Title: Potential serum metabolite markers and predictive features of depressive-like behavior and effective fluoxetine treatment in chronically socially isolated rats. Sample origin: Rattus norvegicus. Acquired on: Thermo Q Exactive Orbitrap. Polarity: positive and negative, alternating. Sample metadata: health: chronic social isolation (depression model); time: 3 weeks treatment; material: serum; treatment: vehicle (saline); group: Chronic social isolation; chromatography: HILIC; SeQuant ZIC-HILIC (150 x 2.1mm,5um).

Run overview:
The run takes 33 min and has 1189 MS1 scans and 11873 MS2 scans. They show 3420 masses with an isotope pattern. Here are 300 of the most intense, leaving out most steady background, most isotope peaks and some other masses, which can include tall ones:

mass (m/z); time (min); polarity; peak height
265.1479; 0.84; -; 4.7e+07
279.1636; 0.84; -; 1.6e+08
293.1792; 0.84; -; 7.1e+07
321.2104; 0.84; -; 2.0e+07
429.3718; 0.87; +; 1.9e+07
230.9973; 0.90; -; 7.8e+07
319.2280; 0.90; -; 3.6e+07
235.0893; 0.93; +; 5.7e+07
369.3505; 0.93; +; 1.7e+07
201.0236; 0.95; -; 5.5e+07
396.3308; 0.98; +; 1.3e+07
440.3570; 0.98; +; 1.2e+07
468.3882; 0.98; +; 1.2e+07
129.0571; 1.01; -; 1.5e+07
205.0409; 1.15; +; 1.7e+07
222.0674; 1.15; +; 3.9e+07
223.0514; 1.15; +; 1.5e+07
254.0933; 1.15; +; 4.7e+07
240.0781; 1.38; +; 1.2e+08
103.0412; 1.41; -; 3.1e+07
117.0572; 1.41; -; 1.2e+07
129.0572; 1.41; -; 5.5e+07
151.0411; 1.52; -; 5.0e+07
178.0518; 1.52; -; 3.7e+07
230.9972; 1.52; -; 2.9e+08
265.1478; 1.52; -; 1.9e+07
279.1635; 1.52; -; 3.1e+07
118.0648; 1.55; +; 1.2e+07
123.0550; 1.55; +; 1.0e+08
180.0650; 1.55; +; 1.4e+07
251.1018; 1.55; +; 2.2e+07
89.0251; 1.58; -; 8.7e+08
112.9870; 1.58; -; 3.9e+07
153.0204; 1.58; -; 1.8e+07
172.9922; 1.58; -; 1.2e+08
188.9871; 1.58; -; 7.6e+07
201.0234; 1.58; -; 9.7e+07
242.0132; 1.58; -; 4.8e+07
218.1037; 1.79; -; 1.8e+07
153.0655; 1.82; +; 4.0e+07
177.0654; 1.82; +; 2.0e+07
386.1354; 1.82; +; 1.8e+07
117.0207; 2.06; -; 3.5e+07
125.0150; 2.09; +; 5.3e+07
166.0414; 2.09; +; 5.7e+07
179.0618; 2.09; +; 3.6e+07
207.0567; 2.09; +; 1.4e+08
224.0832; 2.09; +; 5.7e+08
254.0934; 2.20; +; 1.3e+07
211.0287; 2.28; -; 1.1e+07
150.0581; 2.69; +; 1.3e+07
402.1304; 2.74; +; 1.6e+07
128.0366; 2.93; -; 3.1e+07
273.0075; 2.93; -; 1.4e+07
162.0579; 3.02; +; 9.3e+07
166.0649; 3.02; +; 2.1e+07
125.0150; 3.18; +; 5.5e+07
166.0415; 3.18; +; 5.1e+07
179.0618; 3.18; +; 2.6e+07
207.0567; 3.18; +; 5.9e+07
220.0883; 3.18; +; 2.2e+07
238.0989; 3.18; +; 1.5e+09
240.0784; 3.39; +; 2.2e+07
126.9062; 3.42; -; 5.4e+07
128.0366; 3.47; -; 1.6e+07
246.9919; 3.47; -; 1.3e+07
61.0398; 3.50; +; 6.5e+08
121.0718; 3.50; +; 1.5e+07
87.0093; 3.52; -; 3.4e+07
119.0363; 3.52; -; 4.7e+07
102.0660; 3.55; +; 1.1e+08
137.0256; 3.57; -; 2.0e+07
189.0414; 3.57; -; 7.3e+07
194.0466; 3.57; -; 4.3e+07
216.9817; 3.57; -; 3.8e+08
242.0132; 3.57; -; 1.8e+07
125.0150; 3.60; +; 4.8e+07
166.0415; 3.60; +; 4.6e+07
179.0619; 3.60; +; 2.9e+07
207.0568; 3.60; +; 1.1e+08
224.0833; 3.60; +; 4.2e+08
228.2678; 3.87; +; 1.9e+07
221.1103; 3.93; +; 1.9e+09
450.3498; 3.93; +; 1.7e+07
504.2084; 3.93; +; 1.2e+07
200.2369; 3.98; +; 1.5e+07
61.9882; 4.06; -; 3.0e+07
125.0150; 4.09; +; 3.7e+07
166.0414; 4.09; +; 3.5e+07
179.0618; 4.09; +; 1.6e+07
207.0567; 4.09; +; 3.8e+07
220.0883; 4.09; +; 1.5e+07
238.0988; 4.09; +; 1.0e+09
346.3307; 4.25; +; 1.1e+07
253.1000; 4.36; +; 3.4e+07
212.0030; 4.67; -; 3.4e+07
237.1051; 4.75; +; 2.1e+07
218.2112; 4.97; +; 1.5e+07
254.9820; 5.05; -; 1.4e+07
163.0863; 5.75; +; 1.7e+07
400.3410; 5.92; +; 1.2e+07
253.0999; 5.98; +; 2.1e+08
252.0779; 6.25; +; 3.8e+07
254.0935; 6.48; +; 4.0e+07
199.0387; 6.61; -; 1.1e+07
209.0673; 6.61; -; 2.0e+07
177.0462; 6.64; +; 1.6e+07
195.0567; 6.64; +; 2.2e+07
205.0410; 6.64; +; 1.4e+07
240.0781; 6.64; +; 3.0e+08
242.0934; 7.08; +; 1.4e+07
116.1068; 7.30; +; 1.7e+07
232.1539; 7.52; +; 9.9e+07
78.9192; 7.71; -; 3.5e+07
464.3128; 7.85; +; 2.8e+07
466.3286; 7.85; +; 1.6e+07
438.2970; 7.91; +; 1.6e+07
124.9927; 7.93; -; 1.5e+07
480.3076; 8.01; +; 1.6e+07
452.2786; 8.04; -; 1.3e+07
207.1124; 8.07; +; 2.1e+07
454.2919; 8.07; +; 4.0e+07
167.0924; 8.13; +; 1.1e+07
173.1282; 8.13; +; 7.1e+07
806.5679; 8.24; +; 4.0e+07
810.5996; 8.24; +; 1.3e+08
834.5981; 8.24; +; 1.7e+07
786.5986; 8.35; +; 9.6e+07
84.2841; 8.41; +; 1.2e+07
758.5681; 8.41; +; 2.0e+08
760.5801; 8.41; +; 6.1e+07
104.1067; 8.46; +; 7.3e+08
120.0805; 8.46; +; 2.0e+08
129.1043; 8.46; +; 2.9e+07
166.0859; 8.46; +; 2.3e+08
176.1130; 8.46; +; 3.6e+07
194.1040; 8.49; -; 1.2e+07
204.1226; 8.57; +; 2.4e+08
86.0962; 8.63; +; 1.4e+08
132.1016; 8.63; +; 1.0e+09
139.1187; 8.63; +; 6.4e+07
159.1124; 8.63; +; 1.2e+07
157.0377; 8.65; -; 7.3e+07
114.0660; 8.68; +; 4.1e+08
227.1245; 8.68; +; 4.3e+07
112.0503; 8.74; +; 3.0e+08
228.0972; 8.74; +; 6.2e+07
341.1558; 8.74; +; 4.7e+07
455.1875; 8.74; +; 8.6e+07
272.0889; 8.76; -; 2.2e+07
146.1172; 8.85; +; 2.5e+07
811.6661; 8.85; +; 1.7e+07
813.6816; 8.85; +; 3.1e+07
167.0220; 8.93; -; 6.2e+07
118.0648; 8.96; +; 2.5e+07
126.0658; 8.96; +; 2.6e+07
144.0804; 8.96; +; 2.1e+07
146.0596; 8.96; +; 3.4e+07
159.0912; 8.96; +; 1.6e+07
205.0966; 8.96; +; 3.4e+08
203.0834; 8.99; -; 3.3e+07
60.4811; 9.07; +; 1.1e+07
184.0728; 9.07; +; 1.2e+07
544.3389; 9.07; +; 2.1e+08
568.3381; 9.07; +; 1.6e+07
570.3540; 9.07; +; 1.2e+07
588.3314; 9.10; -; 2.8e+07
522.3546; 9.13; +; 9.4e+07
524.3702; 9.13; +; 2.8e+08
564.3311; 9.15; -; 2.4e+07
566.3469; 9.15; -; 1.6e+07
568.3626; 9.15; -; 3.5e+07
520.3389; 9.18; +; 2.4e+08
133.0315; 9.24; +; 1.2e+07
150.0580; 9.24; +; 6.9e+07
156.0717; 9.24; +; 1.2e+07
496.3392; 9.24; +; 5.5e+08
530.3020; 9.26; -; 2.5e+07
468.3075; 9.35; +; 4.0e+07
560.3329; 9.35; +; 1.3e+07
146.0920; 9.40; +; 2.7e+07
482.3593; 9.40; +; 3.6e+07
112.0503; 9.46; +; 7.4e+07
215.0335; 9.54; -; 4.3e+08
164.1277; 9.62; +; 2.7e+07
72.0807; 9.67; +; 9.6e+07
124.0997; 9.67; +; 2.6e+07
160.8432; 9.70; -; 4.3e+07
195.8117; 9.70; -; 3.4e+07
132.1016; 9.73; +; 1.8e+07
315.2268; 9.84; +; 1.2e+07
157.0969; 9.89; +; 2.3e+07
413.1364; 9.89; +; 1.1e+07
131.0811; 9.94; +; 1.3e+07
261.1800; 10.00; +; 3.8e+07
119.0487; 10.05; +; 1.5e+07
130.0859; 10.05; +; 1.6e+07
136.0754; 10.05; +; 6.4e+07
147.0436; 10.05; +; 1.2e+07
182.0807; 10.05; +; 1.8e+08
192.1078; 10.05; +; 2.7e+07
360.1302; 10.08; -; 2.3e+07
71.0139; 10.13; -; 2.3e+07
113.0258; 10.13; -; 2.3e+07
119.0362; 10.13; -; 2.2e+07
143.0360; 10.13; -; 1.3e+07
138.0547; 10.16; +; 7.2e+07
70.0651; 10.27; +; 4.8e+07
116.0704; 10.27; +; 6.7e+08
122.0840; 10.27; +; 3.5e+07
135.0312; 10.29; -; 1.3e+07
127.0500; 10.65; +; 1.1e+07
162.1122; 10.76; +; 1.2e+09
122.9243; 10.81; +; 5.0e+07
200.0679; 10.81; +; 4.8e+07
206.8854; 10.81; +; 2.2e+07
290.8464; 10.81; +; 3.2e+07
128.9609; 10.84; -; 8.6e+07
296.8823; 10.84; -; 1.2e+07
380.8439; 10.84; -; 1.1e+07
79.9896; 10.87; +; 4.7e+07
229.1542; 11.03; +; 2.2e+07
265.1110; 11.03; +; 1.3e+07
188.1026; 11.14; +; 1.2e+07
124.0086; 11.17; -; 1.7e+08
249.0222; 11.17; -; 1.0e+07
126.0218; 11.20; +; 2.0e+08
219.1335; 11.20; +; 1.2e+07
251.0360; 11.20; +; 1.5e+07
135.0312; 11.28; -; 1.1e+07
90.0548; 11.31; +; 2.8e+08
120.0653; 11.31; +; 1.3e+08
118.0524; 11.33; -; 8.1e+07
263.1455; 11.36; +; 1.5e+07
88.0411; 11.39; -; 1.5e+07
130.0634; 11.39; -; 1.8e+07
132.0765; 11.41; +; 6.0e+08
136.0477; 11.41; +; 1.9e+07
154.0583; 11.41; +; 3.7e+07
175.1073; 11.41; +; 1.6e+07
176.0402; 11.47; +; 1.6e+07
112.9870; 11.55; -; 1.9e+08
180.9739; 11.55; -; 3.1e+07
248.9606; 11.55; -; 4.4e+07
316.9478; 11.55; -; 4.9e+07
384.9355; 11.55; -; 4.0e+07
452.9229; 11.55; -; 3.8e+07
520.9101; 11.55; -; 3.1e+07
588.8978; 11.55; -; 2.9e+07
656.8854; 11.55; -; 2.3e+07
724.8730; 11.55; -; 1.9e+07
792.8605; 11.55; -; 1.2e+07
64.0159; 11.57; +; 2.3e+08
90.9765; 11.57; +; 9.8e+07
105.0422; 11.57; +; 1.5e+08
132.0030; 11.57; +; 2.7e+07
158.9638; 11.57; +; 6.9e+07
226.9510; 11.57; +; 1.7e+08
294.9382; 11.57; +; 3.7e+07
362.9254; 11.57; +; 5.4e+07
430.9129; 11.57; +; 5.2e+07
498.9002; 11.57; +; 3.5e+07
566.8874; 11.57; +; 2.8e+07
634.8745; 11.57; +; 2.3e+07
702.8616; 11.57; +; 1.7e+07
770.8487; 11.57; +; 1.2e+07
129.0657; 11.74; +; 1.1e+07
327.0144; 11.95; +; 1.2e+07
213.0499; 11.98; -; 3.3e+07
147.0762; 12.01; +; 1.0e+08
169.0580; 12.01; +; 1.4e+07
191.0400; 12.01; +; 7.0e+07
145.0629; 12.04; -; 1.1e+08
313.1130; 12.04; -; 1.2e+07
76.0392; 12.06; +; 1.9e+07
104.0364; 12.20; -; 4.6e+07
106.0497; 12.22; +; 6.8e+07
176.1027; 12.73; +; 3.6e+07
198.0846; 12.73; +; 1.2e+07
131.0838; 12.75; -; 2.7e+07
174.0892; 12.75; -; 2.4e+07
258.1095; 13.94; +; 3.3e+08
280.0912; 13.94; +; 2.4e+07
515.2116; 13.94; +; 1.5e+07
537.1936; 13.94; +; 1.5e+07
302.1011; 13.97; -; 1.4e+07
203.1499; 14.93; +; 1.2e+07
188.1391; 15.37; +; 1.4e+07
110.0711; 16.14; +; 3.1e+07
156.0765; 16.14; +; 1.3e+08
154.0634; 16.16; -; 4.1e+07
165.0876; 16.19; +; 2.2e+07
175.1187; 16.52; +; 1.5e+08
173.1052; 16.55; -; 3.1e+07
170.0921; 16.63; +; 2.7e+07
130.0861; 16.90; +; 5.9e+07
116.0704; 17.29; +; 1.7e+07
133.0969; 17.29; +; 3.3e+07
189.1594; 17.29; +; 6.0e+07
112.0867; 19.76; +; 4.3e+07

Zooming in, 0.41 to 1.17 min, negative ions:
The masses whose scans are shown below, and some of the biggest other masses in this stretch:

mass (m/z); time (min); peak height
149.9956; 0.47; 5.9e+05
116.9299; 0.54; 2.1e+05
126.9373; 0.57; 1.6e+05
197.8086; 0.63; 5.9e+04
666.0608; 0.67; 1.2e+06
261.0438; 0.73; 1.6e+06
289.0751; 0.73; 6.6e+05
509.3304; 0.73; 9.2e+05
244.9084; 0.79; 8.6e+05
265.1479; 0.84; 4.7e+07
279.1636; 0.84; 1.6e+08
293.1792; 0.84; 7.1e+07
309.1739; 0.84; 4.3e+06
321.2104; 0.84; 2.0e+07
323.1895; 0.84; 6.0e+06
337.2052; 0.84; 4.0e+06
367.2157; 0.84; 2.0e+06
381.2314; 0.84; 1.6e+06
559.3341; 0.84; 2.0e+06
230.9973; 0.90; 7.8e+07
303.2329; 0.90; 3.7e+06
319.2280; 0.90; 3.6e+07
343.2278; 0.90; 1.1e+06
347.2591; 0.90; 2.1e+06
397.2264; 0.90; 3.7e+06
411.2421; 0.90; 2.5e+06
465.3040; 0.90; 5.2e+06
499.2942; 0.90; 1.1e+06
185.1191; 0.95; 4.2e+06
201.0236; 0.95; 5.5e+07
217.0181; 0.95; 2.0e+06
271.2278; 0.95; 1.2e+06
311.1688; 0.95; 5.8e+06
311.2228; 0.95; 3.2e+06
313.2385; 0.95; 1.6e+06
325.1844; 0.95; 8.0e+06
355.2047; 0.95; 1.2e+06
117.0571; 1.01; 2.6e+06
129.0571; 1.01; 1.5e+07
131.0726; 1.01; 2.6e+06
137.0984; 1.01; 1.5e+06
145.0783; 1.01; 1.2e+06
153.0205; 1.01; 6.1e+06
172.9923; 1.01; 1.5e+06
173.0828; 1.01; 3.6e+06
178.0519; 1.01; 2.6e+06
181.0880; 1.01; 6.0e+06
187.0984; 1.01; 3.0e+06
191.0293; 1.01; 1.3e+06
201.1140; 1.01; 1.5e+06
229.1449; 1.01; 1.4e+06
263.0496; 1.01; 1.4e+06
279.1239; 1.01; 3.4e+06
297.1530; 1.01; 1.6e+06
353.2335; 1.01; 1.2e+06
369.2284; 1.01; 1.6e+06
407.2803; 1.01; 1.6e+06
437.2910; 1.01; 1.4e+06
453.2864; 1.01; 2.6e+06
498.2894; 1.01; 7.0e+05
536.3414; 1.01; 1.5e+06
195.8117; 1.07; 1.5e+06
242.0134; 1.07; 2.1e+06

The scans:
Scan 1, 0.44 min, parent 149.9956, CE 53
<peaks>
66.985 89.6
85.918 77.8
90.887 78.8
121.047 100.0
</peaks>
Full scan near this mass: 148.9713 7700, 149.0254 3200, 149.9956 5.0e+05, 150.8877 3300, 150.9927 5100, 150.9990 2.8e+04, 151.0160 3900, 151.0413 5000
Likely inorganic or metal-containing ion.

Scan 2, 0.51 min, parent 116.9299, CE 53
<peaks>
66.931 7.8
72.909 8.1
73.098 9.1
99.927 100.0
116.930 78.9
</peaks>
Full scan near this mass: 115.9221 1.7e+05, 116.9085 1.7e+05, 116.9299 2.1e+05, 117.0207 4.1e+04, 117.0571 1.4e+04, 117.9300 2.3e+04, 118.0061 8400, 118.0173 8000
Likely inorganic or metal-containing ion. The spectrum may be mixed.

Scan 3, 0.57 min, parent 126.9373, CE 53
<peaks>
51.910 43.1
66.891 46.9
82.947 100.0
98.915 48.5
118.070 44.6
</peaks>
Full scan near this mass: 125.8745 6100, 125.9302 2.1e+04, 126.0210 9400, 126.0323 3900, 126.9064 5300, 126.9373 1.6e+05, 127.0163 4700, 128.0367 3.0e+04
Likely inorganic or metal-containing ion.

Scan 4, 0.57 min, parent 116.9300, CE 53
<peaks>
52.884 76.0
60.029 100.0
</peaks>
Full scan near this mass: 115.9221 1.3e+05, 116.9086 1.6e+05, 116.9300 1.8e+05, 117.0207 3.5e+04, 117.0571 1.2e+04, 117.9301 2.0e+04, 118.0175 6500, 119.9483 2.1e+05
Likely inorganic or metal-containing ion. This scan alone may not settle the call. The spectrum may be mixed.

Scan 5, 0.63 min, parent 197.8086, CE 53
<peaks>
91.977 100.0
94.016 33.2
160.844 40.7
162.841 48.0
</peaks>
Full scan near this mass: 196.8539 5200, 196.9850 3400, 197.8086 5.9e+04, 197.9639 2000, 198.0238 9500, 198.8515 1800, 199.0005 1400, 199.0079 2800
Likely inorganic or metal-containing ion.

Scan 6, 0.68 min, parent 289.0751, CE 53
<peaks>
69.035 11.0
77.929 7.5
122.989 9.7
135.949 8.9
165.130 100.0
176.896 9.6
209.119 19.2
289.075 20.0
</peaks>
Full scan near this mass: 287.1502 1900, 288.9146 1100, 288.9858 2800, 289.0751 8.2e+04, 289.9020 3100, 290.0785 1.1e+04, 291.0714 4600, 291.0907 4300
Best ion formula, uncertain: C12H17O6S-. This scan alone may not settle the call.
Peak formulas, by exact mass:
- 289.075 C12H17O6S- precursor
- 209.119 C12H17O3- loss of SO3
- 165.130 C11H17O-
- 69.035 C4H5O-

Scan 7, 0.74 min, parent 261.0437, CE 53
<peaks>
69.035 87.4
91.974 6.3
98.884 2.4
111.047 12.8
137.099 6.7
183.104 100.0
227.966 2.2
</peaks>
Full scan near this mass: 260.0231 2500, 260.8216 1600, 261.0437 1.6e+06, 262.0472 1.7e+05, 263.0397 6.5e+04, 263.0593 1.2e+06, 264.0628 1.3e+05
Best ion formula, uncertain: C10H13O6S-. This scan alone may not settle the call. Much of the strong signal is not assigned to this ion.

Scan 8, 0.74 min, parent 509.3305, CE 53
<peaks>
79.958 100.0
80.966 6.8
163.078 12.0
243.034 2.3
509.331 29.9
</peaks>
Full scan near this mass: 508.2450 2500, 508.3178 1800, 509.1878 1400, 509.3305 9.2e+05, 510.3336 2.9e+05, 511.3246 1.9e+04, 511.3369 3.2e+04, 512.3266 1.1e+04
Ion C29H49O5S-, likely [M-H]- of C29H50O5S; structure open. Likely class: Prenol lipids.
Structure candidates for C29H50O5S [M-H]-, most likely first:
- Cc1c(C)c2c(c(C)c1OS(=O)(=O)O)CCC(C)(CCCC(C)CCCC(C)CCCC(C)C)O2 (in silico), p=0.21
- other, p=0.79
Peak formulas, by exact mass:
- 509.331 C29H49O5S- precursor
- 163.078 C10H11O2-
- 80.966 HO3S-

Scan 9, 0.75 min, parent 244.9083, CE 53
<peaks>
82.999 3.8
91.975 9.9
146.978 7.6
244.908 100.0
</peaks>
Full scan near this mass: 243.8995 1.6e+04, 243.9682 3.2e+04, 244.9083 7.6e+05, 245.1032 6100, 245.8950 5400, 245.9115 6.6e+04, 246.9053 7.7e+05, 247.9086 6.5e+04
Likely inorganic or metal-containing ion. This scan alone may not settle the call.

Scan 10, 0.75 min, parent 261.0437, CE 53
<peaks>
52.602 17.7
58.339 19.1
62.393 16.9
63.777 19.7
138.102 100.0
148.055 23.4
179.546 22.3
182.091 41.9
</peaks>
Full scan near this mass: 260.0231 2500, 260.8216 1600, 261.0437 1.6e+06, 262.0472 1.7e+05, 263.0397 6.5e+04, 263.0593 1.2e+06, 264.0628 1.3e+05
Best ion formula, uncertain: C10H13O6S-. This scan alone may not settle the call. Much of the strong signal is not assigned to this ion.

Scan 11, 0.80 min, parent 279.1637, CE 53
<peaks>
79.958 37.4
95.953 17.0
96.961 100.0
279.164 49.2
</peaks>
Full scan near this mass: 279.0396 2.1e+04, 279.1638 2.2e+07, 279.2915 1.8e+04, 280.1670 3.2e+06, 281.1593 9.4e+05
Probably not a sample metabolite as such: calcium adduct ion, CaC15H27O2-.

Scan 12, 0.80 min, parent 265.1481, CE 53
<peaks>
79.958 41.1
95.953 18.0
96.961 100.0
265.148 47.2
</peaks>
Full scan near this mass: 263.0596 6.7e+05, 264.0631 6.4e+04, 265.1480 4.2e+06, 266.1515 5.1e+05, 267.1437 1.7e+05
[M-H]- of C12H26O4S; a weak lead is Dodecyl sulfate, CCCCCCCCCCCCOS(=O)(=O)O or something close to it. Likely class: Organic sulfuric acids and derivatives.
Peak formulas, by exact mass:
- 265.148 C12H25O4S- precursor
- 96.961 HO4S-

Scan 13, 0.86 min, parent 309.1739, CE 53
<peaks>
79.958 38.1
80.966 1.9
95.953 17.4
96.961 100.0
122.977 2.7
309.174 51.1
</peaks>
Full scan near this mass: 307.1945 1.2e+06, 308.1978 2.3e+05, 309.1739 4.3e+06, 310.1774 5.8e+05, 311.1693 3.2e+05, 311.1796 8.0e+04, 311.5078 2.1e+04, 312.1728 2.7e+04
[M-H]- of C14H30O5S; a weak lead is C12-ae1s (tentative), CCCCCCCCCCCCOCCOS(=O)(=O)O or something close to it.
Peak formulas, by exact mass:
- 309.174 C14H29O5S- precursor
- 96.961 HO4S-

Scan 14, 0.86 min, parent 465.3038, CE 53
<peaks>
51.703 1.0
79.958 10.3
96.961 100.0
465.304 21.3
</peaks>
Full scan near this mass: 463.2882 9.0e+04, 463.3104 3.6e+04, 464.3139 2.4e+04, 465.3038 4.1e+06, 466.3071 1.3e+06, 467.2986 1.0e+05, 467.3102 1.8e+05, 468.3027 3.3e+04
Likely cholesterol sulfate, CC(C)CCCC(C)C1CCC2C3CC=C4CC(OS(=O)(=O)O)CCC4(C)C3CCC12C or a close isomer (C27H46O4S, [M-H]-).
Structure candidates for C27H46O4S [M-H]-, most likely first:
- cholesterol sulfate, CC(C)CCCC(C)C1CCC2C3CC=C4CC(OS(=O)(=O)O)CCC4(C)C3CCC12C, p=0.32
- other, p=0.68
Peak formulas, by exact mass:
- 465.304 C27H45O4S- precursor
- 96.961 HO4S-

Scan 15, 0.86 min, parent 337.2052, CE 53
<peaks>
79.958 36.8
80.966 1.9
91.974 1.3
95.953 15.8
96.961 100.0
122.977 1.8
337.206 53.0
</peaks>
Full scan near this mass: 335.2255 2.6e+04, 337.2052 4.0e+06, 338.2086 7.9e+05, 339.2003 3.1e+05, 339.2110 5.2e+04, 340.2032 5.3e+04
[M-H]- of C16H34O5S; a weak lead is 2-tetradecoxyethyl hydrogen sulfate, CCCCCCCCCCCCCCOCCOS(=O)(=O)O or something close to it.
Peak formulas, by exact mass:
- 337.206 C16H33O5S- precursor
- 96.961 HO4S-

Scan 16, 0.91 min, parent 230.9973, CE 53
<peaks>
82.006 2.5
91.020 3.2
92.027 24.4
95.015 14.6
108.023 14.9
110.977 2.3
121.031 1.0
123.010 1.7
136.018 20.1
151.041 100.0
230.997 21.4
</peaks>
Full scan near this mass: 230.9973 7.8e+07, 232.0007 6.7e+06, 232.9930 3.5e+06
Best ion formula, uncertain: C8H7O6S-.
Structure candidates for C8H8O6S [M-H]-, most likely first:
- methyl-4-hydroxybenzoate O-sulfate, COC(=O)c1ccc(OS(=O)(=O)O)cc1, p=0.19
- Vanillin-4-sulfate, COc1cc(C=O)ccc1OS(=O)(=O)O, p=0.04
- other, p=0.77
Peak formulas, by exact mass:
- 230.997 C8H7O6S- precursor
- 151.041 C8H7O3- loss of SO3
- 136.018 C7H4O3-•
- 108.023 C6H4O2-•
- 95.015 C5H3O2-
- 92.027 C6H4O-•

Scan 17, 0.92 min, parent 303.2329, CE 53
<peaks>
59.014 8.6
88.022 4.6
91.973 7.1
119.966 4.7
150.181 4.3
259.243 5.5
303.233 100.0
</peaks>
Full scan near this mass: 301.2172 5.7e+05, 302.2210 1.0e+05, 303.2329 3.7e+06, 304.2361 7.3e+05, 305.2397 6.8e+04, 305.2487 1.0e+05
Best ion formula, uncertain: C20H31O2-. This scan alone may not settle the call.

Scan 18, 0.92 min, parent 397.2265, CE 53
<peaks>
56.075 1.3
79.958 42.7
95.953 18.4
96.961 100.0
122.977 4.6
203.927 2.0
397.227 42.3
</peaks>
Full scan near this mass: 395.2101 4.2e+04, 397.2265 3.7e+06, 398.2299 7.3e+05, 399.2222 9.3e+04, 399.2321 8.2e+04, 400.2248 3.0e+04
[M-H]- of C18H38O7S; a weak lead is 2-[2-(2-dodecoxyethoxy)ethoxy]ethyl hydrogen sulfate, CCCCCCCCCCCCOCCOCCOCCOS(=O)(=O)O or something close to it.
Peak formulas, by exact mass:
- 397.227 C18H37O7S- precursor
- 96.961 HO4S-

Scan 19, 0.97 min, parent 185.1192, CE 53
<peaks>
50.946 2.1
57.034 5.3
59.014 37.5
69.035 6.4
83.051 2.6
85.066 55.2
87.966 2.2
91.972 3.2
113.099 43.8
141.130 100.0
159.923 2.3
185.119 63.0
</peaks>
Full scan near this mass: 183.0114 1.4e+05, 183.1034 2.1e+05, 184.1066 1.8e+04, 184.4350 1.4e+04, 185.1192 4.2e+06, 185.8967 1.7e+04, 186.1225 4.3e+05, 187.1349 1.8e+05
Mass differences fit CO2 to 141.130.

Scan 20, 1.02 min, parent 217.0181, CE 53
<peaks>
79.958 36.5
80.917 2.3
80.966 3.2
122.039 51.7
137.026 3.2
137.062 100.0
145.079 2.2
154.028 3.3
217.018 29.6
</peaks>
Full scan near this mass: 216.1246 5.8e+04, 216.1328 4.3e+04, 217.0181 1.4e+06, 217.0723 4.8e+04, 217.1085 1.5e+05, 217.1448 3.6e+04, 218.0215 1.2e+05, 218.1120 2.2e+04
Ion C8H9O5S-, likely [M-H]- of C8H10O5S; structure open.
Structure candidates for C8H10O5S [M-H]-, most likely first:
- 2-methoxy-4-methylphenol sulfate, COc1cc(C)ccc1OS(=O)(=O)O, p=0.22
- other, p=0.78
Peak formulas, by exact mass:
- 217.018 C8H9O5S- precursor
- 137.062 C8H9O2- loss of SO3

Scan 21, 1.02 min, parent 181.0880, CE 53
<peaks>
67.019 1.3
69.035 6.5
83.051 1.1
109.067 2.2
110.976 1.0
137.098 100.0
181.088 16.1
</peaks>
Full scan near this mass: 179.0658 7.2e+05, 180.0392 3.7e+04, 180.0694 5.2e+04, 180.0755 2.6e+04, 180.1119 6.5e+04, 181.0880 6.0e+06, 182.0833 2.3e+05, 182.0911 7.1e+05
Ion C10H13O3-, likely [M-H]- of C10H14O3; structure open.
Peak formulas, by exact mass:
- 181.088 C10H13O3- precursor
- 137.098 C9H13O- loss of CO2
- 69.035 C4H5O-

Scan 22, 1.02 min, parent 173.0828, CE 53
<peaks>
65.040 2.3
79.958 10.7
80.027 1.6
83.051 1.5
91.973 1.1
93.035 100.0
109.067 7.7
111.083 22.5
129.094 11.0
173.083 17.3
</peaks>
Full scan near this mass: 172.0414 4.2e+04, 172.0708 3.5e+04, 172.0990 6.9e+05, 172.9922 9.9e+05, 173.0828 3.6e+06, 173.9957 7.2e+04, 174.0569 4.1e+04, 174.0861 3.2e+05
Ion C8H13O4-, likely [M-H]- of C8H14O4; structure open.
Peak formulas, by exact mass:
- 173.083 C8H13O4- precursor
- 93.035 C6H5O-

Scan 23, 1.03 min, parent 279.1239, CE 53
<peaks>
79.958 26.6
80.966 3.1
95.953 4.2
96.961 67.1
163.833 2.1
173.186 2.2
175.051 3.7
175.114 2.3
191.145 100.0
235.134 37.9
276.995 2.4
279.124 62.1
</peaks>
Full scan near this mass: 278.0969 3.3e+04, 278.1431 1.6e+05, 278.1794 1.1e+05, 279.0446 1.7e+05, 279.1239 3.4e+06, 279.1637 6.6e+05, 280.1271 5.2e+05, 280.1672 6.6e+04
Ion C15H19O5-, likely [M-H]- of C15H20O5; structure open. This scan alone may not settle the call.
Peak formulas, by exact mass:
- 279.124 C15H19O5- precursor
- 235.134 C14H19O3- loss of CO2
- 191.145 C13H19O- loss of C2O4

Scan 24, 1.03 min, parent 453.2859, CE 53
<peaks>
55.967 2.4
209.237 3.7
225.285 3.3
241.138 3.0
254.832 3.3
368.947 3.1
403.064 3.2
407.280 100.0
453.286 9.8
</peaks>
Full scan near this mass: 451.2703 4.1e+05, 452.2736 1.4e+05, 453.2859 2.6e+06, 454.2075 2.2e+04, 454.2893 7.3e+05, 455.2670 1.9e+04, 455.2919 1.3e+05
Best ion formula, uncertain: C25H41O7-.

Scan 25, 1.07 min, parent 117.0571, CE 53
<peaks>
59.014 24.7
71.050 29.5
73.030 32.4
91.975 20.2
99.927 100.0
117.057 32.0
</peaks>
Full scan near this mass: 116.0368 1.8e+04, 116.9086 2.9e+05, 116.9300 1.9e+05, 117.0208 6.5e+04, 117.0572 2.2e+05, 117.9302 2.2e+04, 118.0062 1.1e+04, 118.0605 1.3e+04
No annotation. The spectrum may be mixed.

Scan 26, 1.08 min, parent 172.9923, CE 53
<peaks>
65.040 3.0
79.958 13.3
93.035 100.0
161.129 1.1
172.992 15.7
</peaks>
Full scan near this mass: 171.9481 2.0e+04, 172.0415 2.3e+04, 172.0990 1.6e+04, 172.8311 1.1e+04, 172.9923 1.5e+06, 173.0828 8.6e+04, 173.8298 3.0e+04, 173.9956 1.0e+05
Ion C6H5O4S-, likely [M-H]- of C6H6O4S; structure open.
Structure candidates for C6H6O4S [M-H]-, most likely first:
- O-phenolsulfonic acid, O=S(=O)(O)c1ccccc1O, p=0.20
- Phenylsulfate, O=S(=O)(O)Oc1ccccc1, p=0.18
- Phenolsulfonic acid, O=S(=O)(O)c1ccc(O)cc1, p=0.09
- m-Phenolsulfonic acid, O=S(=O)(O)c1cccc(O)c1, p=0.09
- 4-oxocyclohexa-1,5-diene-1-sulfonic acid, O=C1C=CC(S(=O)(=O)O)=CC1, p=0.08
- other, p=0.36
Peak formulas, by exact mass:
- 172.992 C6H5O4S- precursor
- 93.035 C6H5O- loss of SO3

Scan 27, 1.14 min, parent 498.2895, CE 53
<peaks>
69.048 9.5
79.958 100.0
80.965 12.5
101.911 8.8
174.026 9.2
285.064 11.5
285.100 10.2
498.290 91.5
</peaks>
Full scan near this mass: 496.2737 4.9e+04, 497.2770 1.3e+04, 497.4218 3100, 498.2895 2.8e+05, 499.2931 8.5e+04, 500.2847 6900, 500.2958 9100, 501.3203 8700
Best ion formula, uncertain: C26H44NO6S-. This scan alone may not settle the call.
Structure candidates for C26H45NO6S [M-H]-, most likely first:
- CC=CCCC=CCCC=CC(O)C(CS(=O)(=O)O)NC(=O)C(O)CCC=CCCCCCC, p=0.10
- CC(CCC(=O)C(CN)S(=O)(=O)O)C1CCC2C3C(O)CC4CC(O)CCC4(C)C3CCC12C, p=0.04
- other, p=0.86
Peak formulas, by exact mass:
- 498.290 C26H44NO6S- precursor
- 80.965 HO3S-

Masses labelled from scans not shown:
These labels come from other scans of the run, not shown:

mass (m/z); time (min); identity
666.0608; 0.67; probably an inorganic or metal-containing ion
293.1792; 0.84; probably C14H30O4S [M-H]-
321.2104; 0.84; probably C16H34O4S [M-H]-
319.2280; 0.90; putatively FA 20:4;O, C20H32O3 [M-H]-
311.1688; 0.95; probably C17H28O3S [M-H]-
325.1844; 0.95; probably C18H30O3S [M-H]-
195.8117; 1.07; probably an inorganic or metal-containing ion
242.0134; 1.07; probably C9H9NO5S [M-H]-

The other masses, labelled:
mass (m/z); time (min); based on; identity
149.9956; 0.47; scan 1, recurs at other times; probably an inorganic or metal-containing ion (perhaps background, or a peak's tail)
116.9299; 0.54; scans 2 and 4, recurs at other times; probably an inorganic or metal-containing ion (perhaps background, or a peak's tail)
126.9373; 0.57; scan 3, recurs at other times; probably an inorganic or metal-containing ion (perhaps background, or a peak's tail)
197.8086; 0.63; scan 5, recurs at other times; probably an inorganic or metal-containing ion (perhaps background, or a peak's tail)
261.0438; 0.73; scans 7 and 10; tentatively C10H13O6S- (the spectrum may be mixed)
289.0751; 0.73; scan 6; tentatively C12H17O6S-
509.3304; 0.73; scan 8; probably C29H50O5S [M-H]-
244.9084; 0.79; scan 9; probably an inorganic or metal-containing ion
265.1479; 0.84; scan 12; tentatively Dodecyl sulfate or an isomer, C12H26O4S [M-H]-, usually a lab contaminant
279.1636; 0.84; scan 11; probably a calcium adduct ion
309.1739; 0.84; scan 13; tentatively C12-ae1s (tentative) or an isomer, C14H30O5S [M-H]-, usually a lab contaminant
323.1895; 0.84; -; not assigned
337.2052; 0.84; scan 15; tentatively 2-tetradecoxyethyl hydrogen sulfate or an isomer, C16H34O5S [M-H]-, usually a lab contaminant
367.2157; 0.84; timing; probably [M+HCOO]- of the molecule that gives 321.2104 (C16H34O4S)
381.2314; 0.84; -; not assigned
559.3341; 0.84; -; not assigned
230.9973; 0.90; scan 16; tentatively C8H7O6S-
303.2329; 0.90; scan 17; tentatively C20H31O2-
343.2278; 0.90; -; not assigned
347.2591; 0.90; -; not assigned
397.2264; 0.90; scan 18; tentatively 2-[2-(2-dodecoxyethoxy)ethoxy]ethyl hydrogen sulfate or an isomer, C18H38O7S [M-H]-, usually a lab contaminant
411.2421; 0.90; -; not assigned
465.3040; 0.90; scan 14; likely cholesterol sulfate or an isomer, C27H46O4S [M-H]-
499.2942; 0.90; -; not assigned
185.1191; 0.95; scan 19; not assigned
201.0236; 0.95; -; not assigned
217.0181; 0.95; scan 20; probably C8H10O5S [M-H]-
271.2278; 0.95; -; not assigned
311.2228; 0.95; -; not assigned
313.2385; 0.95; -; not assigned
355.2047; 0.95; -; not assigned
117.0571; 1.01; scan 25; not assigned
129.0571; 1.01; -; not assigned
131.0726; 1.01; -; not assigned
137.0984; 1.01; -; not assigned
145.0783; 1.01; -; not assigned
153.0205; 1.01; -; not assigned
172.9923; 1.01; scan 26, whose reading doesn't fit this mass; not assigned
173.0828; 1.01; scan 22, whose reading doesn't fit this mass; not assigned
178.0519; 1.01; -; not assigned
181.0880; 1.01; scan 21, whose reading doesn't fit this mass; not assigned
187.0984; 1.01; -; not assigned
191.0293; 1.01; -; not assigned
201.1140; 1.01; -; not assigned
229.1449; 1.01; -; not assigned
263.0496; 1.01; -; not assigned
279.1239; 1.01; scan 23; probably C15H20O5 [M-H]-
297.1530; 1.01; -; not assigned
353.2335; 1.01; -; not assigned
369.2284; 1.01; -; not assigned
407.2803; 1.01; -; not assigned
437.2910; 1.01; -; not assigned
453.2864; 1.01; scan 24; tentatively C25H41O7-
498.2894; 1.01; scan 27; tentatively C26H44NO6S-
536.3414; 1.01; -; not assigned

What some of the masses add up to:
- At 0.84 min, 2 masses probably come from one molecule, C16H34O4S: 321.2104 [M-H]- and 367.2157 [M+HCOO]-.